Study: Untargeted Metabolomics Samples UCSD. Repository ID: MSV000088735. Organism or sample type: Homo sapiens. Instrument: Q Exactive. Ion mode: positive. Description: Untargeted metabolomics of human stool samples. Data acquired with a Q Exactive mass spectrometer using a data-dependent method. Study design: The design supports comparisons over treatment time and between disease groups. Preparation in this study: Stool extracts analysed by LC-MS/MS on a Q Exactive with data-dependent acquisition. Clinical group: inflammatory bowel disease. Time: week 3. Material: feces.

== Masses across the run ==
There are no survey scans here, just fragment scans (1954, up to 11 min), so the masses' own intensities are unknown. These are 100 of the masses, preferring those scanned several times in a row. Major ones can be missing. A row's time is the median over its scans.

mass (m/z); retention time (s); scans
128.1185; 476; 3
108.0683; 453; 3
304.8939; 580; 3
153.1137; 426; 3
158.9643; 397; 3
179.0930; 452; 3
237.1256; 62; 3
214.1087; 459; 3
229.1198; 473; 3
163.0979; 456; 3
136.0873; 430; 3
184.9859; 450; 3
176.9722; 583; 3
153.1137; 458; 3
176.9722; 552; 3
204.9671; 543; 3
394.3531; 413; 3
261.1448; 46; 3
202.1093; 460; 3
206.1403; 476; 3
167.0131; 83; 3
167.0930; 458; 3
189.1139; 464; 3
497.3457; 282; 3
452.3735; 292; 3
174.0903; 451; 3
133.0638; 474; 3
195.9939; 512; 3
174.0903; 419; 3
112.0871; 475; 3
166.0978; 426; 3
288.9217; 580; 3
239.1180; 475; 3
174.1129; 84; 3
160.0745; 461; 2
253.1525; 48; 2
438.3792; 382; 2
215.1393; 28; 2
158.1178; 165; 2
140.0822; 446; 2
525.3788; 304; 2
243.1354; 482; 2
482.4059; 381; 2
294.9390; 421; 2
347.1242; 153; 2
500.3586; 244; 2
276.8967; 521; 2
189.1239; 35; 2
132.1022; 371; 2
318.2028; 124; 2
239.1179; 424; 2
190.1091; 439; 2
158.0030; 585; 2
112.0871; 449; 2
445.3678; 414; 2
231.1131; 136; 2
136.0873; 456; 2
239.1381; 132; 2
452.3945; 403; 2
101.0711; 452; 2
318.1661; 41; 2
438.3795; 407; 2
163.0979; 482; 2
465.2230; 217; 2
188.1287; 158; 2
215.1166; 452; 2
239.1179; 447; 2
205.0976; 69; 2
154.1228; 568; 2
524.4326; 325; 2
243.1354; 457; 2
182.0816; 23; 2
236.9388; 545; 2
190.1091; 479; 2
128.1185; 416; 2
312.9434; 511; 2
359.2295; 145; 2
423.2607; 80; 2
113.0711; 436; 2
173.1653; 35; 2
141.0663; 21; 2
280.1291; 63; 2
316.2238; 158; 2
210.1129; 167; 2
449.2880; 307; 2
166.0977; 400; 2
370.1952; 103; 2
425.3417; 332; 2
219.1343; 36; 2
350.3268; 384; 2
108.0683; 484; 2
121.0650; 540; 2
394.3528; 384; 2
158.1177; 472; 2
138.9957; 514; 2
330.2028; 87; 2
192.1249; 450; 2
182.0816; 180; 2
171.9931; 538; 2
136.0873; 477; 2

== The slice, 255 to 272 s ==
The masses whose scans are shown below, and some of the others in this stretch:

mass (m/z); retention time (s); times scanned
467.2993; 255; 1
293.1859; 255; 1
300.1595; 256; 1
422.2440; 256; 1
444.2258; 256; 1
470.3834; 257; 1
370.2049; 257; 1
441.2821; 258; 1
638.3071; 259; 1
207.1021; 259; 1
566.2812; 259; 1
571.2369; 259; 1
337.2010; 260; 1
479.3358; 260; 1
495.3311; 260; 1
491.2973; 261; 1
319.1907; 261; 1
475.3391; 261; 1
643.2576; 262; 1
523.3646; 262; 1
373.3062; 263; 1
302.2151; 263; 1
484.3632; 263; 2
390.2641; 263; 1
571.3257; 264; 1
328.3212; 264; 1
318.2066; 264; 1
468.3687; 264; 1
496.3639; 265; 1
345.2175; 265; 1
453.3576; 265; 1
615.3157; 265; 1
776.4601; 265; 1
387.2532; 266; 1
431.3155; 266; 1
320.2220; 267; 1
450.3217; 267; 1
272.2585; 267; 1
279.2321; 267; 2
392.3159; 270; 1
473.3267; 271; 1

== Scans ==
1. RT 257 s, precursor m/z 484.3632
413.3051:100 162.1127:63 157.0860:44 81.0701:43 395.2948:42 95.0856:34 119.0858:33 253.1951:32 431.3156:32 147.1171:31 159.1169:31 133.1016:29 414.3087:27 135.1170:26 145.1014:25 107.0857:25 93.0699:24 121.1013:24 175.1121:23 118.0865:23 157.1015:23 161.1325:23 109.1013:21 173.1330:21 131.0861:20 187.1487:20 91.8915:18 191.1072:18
The ion is C27H50NO6+. Confidence 1.00. Likely class: Steroids and steroid derivatives.
Fragment ions:
  81.0701 = C6H9+
  93.0699 = C7H9+
  95.0856 = C7H11+
  107.0857 = C8H11+
  109.1013 = C8H13+
  119.0858 = C9H11+
  121.1013 = C9H13+
  131.0861 = C10H11+
  133.1016 = C10H13+
  135.1170 = C10H15+
  145.1014 = C11H13+
  147.1171 = C11H15+
  157.0860 = C8H13O3+
  157.1015 = C12H13+
  159.1169 = C12H15+
  161.1325 = C12H17+
  162.1127 = C7H16NO3+
  173.1330 = C13H17+
  175.1121 = C12H15O+
  187.1487 = C14H19+
  191.1072 = C12H15O2+
  253.1951 = C19H25+
  395.2948 = C27H39O2+
  413.3051 = C27H41O3+
  431.3156 = C27H43O4+

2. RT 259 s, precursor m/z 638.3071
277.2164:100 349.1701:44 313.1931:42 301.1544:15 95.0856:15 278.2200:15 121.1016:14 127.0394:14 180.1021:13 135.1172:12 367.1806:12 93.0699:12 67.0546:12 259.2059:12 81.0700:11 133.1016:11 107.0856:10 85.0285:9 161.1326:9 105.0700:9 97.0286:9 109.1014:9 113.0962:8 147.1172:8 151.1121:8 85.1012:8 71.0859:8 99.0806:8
Low-mass fragments fit 161.1326 C12H17+, 151.1121 C10H15O+, 147.1172 C11H15+, 135.1172 C10H15+, 133.1016 C10H13+, 127.0394 C6H7O3+, 121.1016 C9H13+, 113.0962 C7H13O+, 109.1014 C8H13+, 107.0856 C8H11+, 105.0700 C8H9+, 99.0806 C6H11O+, 97.0286 C5H5O2+, 95.0856 C7H11+, 93.0699 C7H9+, 85.1012 C6H13+, 85.0285 C4H5O2+, 81.0700 C6H9+, 71.0859 C5H11+, 67.0546 C5H7+. No confident formula. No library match.

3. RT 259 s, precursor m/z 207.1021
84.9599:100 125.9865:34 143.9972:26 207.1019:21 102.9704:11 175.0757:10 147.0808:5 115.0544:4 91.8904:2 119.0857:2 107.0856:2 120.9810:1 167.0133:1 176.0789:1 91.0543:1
Probably not a sample metabolite as such: calcium adduct ion, CaC6H19N2O3+. Confidence 0.75.

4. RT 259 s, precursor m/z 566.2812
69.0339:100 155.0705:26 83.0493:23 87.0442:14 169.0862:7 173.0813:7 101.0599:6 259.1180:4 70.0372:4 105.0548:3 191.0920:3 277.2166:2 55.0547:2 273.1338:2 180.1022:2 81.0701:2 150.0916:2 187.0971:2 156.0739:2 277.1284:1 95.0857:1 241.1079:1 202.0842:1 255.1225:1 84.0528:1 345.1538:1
Likely formula C25H40O13 ([M+NH4]+, ion C25H44NO13+). Confidence 0.95.
Candidates for C25H40O13 [M+NH4]+, with the chance of each:
  COC(=O)CC(C)OC(=O)CC(C)OC(=O)CC(C)OC(=O)CC(C)OC(=O)CC(C)OC(=O)CC(C)O (in silico), p=0.20
  not listed, p=0.80
Fragment ions:
  69.0339 = C4H5O+
  83.0493 = C5H7O+
  87.0442 = C4H7O2+
  101.0599 = C5H9O2+
  155.0705 = C8H11O3+
  169.0862 = C9H13O3+
  173.0813 = C8H13O4+
  259.1180 = C12H19O6+

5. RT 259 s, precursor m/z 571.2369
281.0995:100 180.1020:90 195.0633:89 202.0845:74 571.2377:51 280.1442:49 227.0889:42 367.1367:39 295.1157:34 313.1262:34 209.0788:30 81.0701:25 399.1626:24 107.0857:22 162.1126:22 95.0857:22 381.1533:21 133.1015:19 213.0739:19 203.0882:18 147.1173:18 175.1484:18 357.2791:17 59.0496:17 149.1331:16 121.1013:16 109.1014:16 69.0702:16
Elutes with scan 4, and together they fit one molecule, C25H40O13, as [M+NH4]+ there and [M+Na]+ here. So this ion is probably C25H40NaO13+.
Fragment ions:
  59.0496 = C3H7O+
  69.0702 = C5H9+
  81.0701 = C6H9+
  95.0857 = C7H11+
  107.0857 = C8H11+
  109.1014 = C8H13+
  121.1013 = C9H13+
  133.1015 = C10H13+
  147.1173 = C11H15+
  149.1331 = C11H17+
  175.1484 = C13H19+
  195.0633 = C8H12NaO4+
  209.0788 = C9H14NaO4+
  213.0739 = C8H14NaO5+
  227.0889 = C9H16NaO5+
  281.0995 = C12H18NaO6+
  295.1157 = C13H20NaO6+
  313.1262 = C13H22NaO7+
  367.1367 = C16H24NaO8+
  381.1533 = C17H26NaO8+
  399.1626 = C17H28NaO9+
  571.2377 = precursor

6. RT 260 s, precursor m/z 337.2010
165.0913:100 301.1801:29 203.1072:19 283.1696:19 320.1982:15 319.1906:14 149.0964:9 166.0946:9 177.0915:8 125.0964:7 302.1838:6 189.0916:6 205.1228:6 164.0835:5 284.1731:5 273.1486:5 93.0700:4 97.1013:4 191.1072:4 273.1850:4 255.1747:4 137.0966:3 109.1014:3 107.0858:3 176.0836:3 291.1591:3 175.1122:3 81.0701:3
The ion is C19H29O5+. Confidence 0.99.
Fragment ions:
  125.0964 = C8H13O+
  149.0964 = C10H13O+
  165.0913 = C10H13O2+
  177.0915 = C11H13O2+
  189.0916 = C12H13O2+
  203.1072 = C13H15O2+
  205.1228 = C13H17O2+
  273.1486 = C17H21O3+
  283.1696 = C19H23O2+
  301.1801 = C19H25O3+
  319.1906 = C19H27O4+
  320.1982 = C19H28O4+•

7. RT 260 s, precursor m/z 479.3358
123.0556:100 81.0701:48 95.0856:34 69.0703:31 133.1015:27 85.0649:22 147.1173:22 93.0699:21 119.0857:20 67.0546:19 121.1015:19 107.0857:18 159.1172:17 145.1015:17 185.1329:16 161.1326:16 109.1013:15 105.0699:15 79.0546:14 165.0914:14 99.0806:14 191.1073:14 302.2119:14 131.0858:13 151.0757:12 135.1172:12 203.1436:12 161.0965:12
Tentative composition C28H47O6+. This scan alone may not settle the call. Confidence 0.71.
Fragment ions:
  67.0546 = C5H7+
  69.0703 = C5H9+
  79.0546 = C6H7+
  81.0701 = C6H9+
  85.0649 = C5H9O+
  93.0699 = C7H9+
  95.0856 = C7H11+
  99.0806 = C6H11O+
  105.0699 = C8H9+
  107.0857 = C8H11+
  109.1013 = C8H13+
  119.0857 = C9H11+
  121.1015 = C9H13+
  131.0858 = C10H11+
  133.1015 = C10H13+
  135.1172 = C10H15+
  145.1015 = C11H13+
  147.1173 = C11H15+
  151.0757 = C9H11O2+
  159.1172 = C12H15+
  161.0965 = C11H13O+
  161.1326 = C12H17+
  165.0914 = C10H13O2+
  185.1329 = C14H17+
  191.1073 = C12H15O2+
  203.1436 = C14H19O+

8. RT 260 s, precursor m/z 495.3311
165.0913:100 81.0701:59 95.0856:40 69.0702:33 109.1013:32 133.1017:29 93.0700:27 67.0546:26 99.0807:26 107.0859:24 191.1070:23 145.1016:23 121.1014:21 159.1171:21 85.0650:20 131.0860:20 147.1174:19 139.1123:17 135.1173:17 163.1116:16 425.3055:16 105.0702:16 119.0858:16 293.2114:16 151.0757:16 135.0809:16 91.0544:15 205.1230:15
The ion is C28H47O7+. Confidence 0.93.
Fragment ions:
  67.0546 = C5H7+
  69.0702 = C5H9+
  81.0701 = C6H9+
  85.0650 = C5H9O+
  91.0544 = C7H7+
  93.0700 = C7H9+
  95.0856 = C7H11+
  99.0807 = C6H11O+
  105.0702 = C8H9+
  107.0859 = C8H11+
  109.1013 = C8H13+
  119.0858 = C9H11+
  121.1014 = C9H13+
  131.0860 = C10H11+
  133.1017 = C10H13+
  135.0809 = C9H11O+
  135.1173 = C10H15+
  139.1123 = C9H15O+
  145.1016 = C11H13+
  147.1174 = C11H15+
  151.0757 = C9H11O2+
  159.1171 = C12H15+
  163.1116 = C11H15O+
  165.0913 = C10H13O2+
  191.1070 = C12H15O2+
  205.1230 = C13H17O2+
  293.2114 = C18H29O3+

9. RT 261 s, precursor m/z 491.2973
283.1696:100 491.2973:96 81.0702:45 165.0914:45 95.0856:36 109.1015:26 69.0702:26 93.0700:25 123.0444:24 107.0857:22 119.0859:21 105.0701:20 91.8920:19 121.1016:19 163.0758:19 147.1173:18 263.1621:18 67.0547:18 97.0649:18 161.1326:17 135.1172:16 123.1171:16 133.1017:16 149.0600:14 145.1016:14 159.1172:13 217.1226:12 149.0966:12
Low-mass fragments fit 165.0914 C10H13O2+, 161.1326 C12H17+, 159.1172 C12H15+, 149.0966 C10H13O+, 147.1173 C11H15+, 145.1016 C11H13+, 135.1172 C10H15+, 133.1017 C10H13+, 123.1171 C9H15+, 123.0444 C7H7O2+, 121.1016 C9H13+, 119.0859 C9H11+, 109.1015 C8H13+, 107.0857 C8H11+, 105.0701 C8H9+, 97.0649 C6H9O+, 95.0856 C7H11+, 93.0700 C7H9+, 81.0702 C6H9+, 69.0702 C5H9+, 67.0547 C5H7+. Ranked ion formulas (unconfirmed): C24H47N2O4S2+ 0.13. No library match.

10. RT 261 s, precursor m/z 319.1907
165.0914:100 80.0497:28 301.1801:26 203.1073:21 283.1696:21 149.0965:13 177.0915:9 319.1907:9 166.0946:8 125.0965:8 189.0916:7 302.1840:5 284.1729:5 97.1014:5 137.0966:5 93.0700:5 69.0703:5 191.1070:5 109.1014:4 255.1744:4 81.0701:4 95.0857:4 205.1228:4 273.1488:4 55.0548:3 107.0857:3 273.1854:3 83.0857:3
The ion is C19H27O4+. Confidence 1.00.
Fragment ions:
  69.0703 = C5H9+
  93.0700 = C7H9+
  97.1014 = C7H13+
  109.1014 = C8H13+
  125.0965 = C8H13O+
  137.0966 = C9H13O+
  149.0965 = C10H13O+
  165.0914 = C10H13O2+
  177.0915 = C11H13O2+
  189.0916 = C12H13O2+
  191.1070 = C12H15O2+
  203.1073 = C13H15O2+
  283.1696 = C19H23O2+
  301.1801 = C19H25O3+
  319.1907 = precursor

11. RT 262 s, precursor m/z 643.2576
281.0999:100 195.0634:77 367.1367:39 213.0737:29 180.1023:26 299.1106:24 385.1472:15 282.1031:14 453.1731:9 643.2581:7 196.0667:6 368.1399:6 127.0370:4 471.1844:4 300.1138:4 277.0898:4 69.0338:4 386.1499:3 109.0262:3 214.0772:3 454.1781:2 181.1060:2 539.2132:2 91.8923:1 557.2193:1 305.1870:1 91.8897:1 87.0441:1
[M+Na]+ of C28H44O15, probably CC(O)CC(=O)OC(C)CC(=O)OC(C)CC(=O)OC(C)CC(=O)OC(C)CC(=O)OC(C)CC(=O)OC(C)CC(=O)O. Confidence 0.79.
Candidates for C28H44O15 [M+Na]+, with the chance of each:
  CC(O)CC(=O)OC(C)CC(=O)OC(C)CC(=O)OC(C)CC(=O)OC(C)CC(=O)OC(C)CC(=O)OC(C)CC(=O)O, p=0.79
  not listed, p=0.21
Fragment ions:
  127.0370 = C4H8NaO3+
  195.0634 = C8H12NaO4+
  213.0737 = C8H14NaO5+
  281.0999 = C12H18NaO6+
  299.1106 = C12H20NaO7+
  367.1367 = C16H24NaO8+
  385.1472 = C16H26NaO9+
  453.1731 = C20H30NaO10+
  643.2581 = precursor

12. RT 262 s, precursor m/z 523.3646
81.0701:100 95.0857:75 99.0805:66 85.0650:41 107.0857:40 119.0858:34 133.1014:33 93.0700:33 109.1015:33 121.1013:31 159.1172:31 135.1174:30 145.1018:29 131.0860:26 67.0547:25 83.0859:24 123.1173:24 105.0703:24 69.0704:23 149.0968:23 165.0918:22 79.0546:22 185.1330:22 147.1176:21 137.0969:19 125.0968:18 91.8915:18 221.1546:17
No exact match. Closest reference: Gymnemagenin, CC1(C)CC2C3=CCC4C5(C)CCC(O)C(C)(CO)C5CCC4(C)C3(C)CC(O)C2(CO)C(O)C1O ([M+H]+ 507.3680), shifted by +15.9949 (+O). 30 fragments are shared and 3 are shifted. Likely C30H50O7, observed as [M+H]+. The formula is firmer than the structure.
Fragment ions:
  67.0547 = C5H7+
  69.0704 = C5H9+
  79.0546 = C6H7+
  81.0701 = C6H9+
  85.0650 = C5H9O+
  93.0700 = C7H9+
  95.0857 = C7H11+
  105.0703 = C8H9+
  107.0857 = C8H11+
  109.1015 = C8H13+
  119.0858 = C9H11+
  121.1013 = C9H13+
  123.1173 = C9H15+
  125.0968 = C8H13O+
  131.0860 = C10H11+
  133.1014 = C10H13+
  135.1174 = C10H15+
  137.0969 = C9H13O+
  145.1018 = C11H13+
  147.1176 = C11H15+
  149.0968 = C10H13O+
  159.1172 = C12H15+
  185.1330 = C14H17+
  221.1546 = C14H21O2+

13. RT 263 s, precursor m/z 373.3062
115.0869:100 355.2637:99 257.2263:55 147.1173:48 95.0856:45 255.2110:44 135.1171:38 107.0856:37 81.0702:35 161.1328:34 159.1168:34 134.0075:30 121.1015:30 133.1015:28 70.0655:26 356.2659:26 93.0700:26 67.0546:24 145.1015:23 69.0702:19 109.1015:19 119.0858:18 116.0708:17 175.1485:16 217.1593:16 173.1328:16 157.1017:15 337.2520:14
Tentative composition C20H41N2O4+. The call may need more than this one scan. Confidence 0.64.
Candidates for C20H40N2O4 [M+H]+, with the chance of each:
  CCCCCCCCCCCCCC(O)CC(=O)NCC(=O)NCCO (in silico), p=0.11
  not listed, p=0.89
Fragment ions:
  67.0546 = C5H7+
  69.0702 = C5H9+
  70.0655 = C4H8N+
  81.0702 = C6H9+
  93.0700 = C7H9+
  95.0856 = C7H11+
  107.0856 = C8H11+
  109.1015 = C8H13+
  115.0869 = C5H11N2O+
  116.0708 = C5H10NO2+
  119.0858 = C9H11+
  121.1015 = C9H13+
  133.1015 = C10H13+
  135.1171 = C10H15+
  145.1015 = C11H13+
  147.1173 = C11H15+
  157.1017 = C12H13+
  159.1168 = C12H15+
  161.1328 = C12H17+
  173.1328 = C13H17+
  175.1485 = C13H19+
  255.2110 = C19H27+
  257.2263 = C19H29+

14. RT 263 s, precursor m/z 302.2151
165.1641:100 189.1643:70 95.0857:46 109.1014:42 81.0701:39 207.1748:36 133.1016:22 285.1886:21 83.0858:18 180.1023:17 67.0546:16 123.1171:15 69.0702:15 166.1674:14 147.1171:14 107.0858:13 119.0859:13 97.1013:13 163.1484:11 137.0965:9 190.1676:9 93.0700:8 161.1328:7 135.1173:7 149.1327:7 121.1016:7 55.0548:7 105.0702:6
Tentative composition C16H32NO2S+. Confidence 0.81.
Fragment ions:
  55.0548 = C4H7+
  67.0546 = C5H7+
  69.0702 = C5H9+
  81.0701 = C6H9+
  83.0858 = C6H11+
  93.0700 = C7H9+
  95.0857 = C7H11+
  97.1013 = C7H13+
  105.0702 = C8H9+
  107.0858 = C8H11+
  109.1014 = C8H13+
  119.0859 = C9H11+
  121.1016 = C9H13+
  123.1171 = C9H15+
  133.1016 = C10H13+
  135.1173 = C10H15+
  137.0965 = C9H13O+
  147.1171 = C11H15+
  149.1327 = C11H17+
  161.1328 = C12H17+
  163.1484 = C12H19+
  165.1641 = C12H21+
  189.1643 = C14H21+
  207.1748 = C14H23O+
  285.1886 = C16H29O2S+

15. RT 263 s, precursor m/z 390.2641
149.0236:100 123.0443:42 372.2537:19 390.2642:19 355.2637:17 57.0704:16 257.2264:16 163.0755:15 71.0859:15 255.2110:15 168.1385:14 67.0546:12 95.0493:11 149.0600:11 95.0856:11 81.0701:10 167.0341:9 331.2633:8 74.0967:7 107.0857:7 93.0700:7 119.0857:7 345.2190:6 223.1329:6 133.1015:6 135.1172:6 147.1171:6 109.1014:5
The ion is C23H36NO4+. Confidence 0.93.
Fragment ions:
  57.0704 = C4H9+
  67.0546 = C5H7+
  71.0859 = C5H11+
  74.0967 = C4H12N+
  81.0701 = C6H9+
  93.0700 = C7H9+
  95.0493 = C6H7O+
  95.0856 = C7H11+
  107.0857 = C8H11+
  109.1014 = C8H13+
  119.0857 = C9H11+
  123.0443 = C7H7O2+
  133.1015 = C10H13+
  135.1172 = C10H15+
  147.1171 = C11H15+
  149.0236 = C8H5O3+
  149.0600 = C9H9O2+
  163.0755 = C10H11O2+
  167.0341 = C8H7O4+
  168.1385 = C10H18NO+
  223.1329 = C13H19O3+
  255.2110 = C19H27+
  257.2264 = C19H29+
  331.2633 = C22H35O2+
  372.2537 = C23H34NO3+
  390.2642 = precursor

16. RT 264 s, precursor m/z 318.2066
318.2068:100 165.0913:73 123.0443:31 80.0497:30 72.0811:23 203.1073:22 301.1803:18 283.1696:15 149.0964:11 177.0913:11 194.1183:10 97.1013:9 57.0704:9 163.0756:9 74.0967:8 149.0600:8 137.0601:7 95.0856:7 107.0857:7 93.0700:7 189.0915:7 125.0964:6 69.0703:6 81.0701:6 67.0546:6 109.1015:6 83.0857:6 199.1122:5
The ion is C19H28NO3+. Confidence 0.98.
Fragment ions:
  57.0704 = C4H9+
  67.0546 = C5H7+
  69.0703 = C5H9+
  81.0701 = C6H9+
  83.0857 = C6H11+
  93.0700 = C7H9+
  95.0856 = C7H11+
  97.1013 = C7H13+
  107.0857 = C8H11+
  109.1015 = C8H13+
  123.0443 = C7H7O2+
  125.0964 = C8H13O+
  137.0601 = C8H9O2+
  149.0600 = C9H9O2+
  149.0964 = C10H13O+
  163.0756 = C10H11O2+
  165.0913 = C10H13O2+
  177.0913 = C11H13O2+
  189.0915 = C12H13O2+
  194.1183 = C11H16NO2+
  199.1122 = C14H15O+
  203.1073 = C13H15O2+
  283.1696 = C19H23O2+
  301.1803 = C19H25O3+
  318.2068 = precursor

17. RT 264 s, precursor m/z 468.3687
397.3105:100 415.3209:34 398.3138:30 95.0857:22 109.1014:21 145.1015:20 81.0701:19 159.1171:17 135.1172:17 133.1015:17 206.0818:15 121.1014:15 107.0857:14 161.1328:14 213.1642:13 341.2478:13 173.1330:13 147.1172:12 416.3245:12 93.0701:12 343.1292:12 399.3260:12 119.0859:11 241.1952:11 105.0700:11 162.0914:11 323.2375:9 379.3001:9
Level 3: C27H46O5 | [M+NH4]+ | trihydroxycholestanoic acid or isomer | CC(CCCC(C)C1CCC2C3C(O)CC4CC(O)CCC4(C)C3CC(O)C12C)C(=O)O The spectrum does not separate it from CCC1C(O)C2C(CC(O)C3(C)C(C(C)CC(C)C(=O)O)CCC23)C2(C)CCC(O)CC12.
Fragment ions:
  81.0701 = C6H9+
  93.0701 = C7H9+
  95.0857 = C7H11+
  105.0700 = C8H9+
  107.0857 = C8H11+
  109.1014 = C8H13+
  119.0859 = C9H11+
  121.1014 = C9H13+
  133.1015 = C10H13+
  135.1172 = C10H15+
  145.1015 = C11H13+
  147.1172 = C11H15+
  159.1171 = C12H15+
  161.1328 = C12H17+
  173.1330 = C13H17+
  213.1642 = C16H21+
  241.1952 = C18H25+
  379.3001 = C27H39O+
  397.3105 = C27H41O2+
  415.3209 = C27H43O3+

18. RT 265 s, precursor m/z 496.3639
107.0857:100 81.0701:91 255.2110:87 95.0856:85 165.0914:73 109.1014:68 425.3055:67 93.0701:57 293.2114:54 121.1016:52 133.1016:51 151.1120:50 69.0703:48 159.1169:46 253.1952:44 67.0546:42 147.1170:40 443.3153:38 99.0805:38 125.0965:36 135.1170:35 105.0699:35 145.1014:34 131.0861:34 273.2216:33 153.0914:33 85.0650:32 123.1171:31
The ion is C28H50NO6+. Confidence 0.97.
Fragment ions:
  67.0546 = C5H7+
  69.0703 = C5H9+
  81.0701 = C6H9+
  85.0650 = C5H9O+
  93.0701 = C7H9+
  95.0856 = C7H11+
  99.0805 = C6H11O+
  105.0699 = C8H9+
  107.0857 = C8H11+
  109.1014 = C8H13+
  121.1016 = C9H13+
  123.1171 = C9H15+
  125.0965 = C8H13O+
  131.0861 = C10H11+
  133.1016 = C10H13+
  135.1170 = C10H15+
  145.1014 = C11H13+
  147.1170 = C11H15+
  151.1120 = C10H15O+
  153.0914 = C9H13O2+
  159.1169 = C12H15+
  165.0914 = C10H13O2+
  253.1952 = C19H25+
  255.2110 = C19H27+
  273.2216 = C19H29O+
  293.2114 = C18H29O3+
  425.3055 = C28H41O3+
  443.3153 = C28H43O4+

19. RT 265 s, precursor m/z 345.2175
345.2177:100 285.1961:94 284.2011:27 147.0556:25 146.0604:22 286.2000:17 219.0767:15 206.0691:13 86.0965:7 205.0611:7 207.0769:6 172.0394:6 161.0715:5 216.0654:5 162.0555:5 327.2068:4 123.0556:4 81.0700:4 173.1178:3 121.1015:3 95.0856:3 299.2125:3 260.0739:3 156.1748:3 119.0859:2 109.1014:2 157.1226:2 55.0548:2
Likely formula C20H28N2O3 ([M+H]+, ion C20H29N2O3+). Confidence 0.85.
Fragment ions:
  86.0965 = C5H12N+
  123.0556 = C6H7N2O+
  146.0604 = C9H8NO+
  147.0556 = C8H7N2O+
  161.0715 = C9H9N2O+
  162.0555 = C9H8NO2+
  172.0394 = C10H6NO2+
  205.0611 = C10H9N2O3+
  206.0691 = C10H10N2O3+•
  207.0769 = C10H11N2O3+
  216.0654 = C12H10NO3+
  219.0767 = C11H11N2O3+
  284.2011 = C19H26NO+
  285.1961 = C18H25N2O+
  327.2068 = C20H27N2O2+
  345.2177 = precursor

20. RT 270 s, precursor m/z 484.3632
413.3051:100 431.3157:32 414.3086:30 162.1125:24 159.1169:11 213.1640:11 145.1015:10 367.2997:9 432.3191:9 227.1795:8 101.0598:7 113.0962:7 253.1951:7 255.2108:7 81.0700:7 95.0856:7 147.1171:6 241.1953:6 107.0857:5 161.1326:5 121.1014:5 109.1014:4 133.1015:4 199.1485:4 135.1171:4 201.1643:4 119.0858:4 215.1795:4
The ion is C27H50NO6+. Confidence 0.99.
Fragment ions:
  81.0700 = C6H9+
  95.0856 = C7H11+
  101.0598 = C5H9O2+
  107.0857 = C8H11+
  109.1014 = C8H13+
  113.0962 = C7H13O+
  121.1014 = C9H13+
  133.1015 = C10H13+
  135.1171 = C10H15+
  145.1015 = C11H13+
  147.1171 = C11H15+
  159.1169 = C12H15+
  161.1326 = C12H17+
  162.1125 = C7H16NO3+
  199.1485 = C15H19+
  213.1640 = C16H21+
  227.1795 = C17H23+
  241.1953 = C18H25+
  253.1951 = C19H25+
  255.2108 = C19H27+
  367.2997 = C26H39O+
  413.3051 = C27H41O3+
  431.3157 = C27H43O4+

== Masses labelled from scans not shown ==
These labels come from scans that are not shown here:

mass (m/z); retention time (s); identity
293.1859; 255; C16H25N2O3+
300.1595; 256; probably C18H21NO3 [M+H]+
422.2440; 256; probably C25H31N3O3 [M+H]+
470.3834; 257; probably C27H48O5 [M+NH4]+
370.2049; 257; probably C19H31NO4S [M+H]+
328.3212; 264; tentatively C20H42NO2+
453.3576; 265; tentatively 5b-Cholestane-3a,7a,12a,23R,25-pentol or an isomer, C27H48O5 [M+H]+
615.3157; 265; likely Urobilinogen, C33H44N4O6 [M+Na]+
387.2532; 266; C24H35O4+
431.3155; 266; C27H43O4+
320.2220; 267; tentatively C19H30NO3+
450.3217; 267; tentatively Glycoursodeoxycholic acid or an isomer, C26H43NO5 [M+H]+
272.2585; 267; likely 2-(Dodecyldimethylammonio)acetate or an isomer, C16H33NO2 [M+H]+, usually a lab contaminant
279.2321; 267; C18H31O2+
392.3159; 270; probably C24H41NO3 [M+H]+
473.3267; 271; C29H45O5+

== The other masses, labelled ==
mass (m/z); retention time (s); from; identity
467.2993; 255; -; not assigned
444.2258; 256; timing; probably [M+Na]+ of the molecule that gives 422.2440 (C25H31N3O3)
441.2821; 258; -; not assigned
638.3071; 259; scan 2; not assigned
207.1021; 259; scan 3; probably a calcium adduct ion
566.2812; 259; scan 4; probably C25H40O13 [M+NH4]+
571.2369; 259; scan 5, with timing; probably [M+Na]+ of the molecule that gives 566.2812 (C25H40O13)
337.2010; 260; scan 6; C19H29O5+
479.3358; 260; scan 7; tentatively C28H47O6+
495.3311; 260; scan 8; C28H47O7+
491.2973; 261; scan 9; not assigned
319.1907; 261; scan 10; C19H27O4+
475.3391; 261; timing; probably [M+Na]+ of the molecule that gives 453.3576 (tentatively 5b-Cholestane-3a,7a,12a,23R,25-pentol or an isomer)
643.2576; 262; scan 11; likely CC(O)CC(=O)OC(C)CC(=O)OC(C)CC(=O)OC(C)CC(=O)OC(C)CC(=O)OC(C)CC(=O)OC(C)CC(=O)O, C28H44O15 [M+Na]+, usually a lab contaminant
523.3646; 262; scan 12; probably C30H50O7 [M+H]+
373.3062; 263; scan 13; tentatively C20H41N2O4+
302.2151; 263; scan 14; tentatively C16H32NO2S+
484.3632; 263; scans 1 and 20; C27H50NO6+
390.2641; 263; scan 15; C23H36NO4+
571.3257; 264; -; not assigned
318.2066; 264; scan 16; C19H28NO3+
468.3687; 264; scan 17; tentatively trihydroxycholestanoic acid or an isomer, C27H46O5 [M+NH4]+
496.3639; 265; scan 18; C28H50NO6+
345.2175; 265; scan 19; probably C20H28N2O3 [M+H]+
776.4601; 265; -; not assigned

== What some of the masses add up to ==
- At 256 s, 2 masses probably come from one molecule, C25H31N3O3: 422.2440 [M+H]+ and 444.2258 [M+Na]+.
- At 259 s, 2 masses probably come from one molecule, C25H40O13: 566.2812 [M+NH4]+ and 571.2369 [M+Na]+.
- At 265 s, 2 masses probably come from one molecule, tentatively 5b-Cholestane-3a,7a,12a,23R,25-pentol or an isomer (C27H48O5): 453.3576 [M+H]+ and 475.3391 [M+Na]+.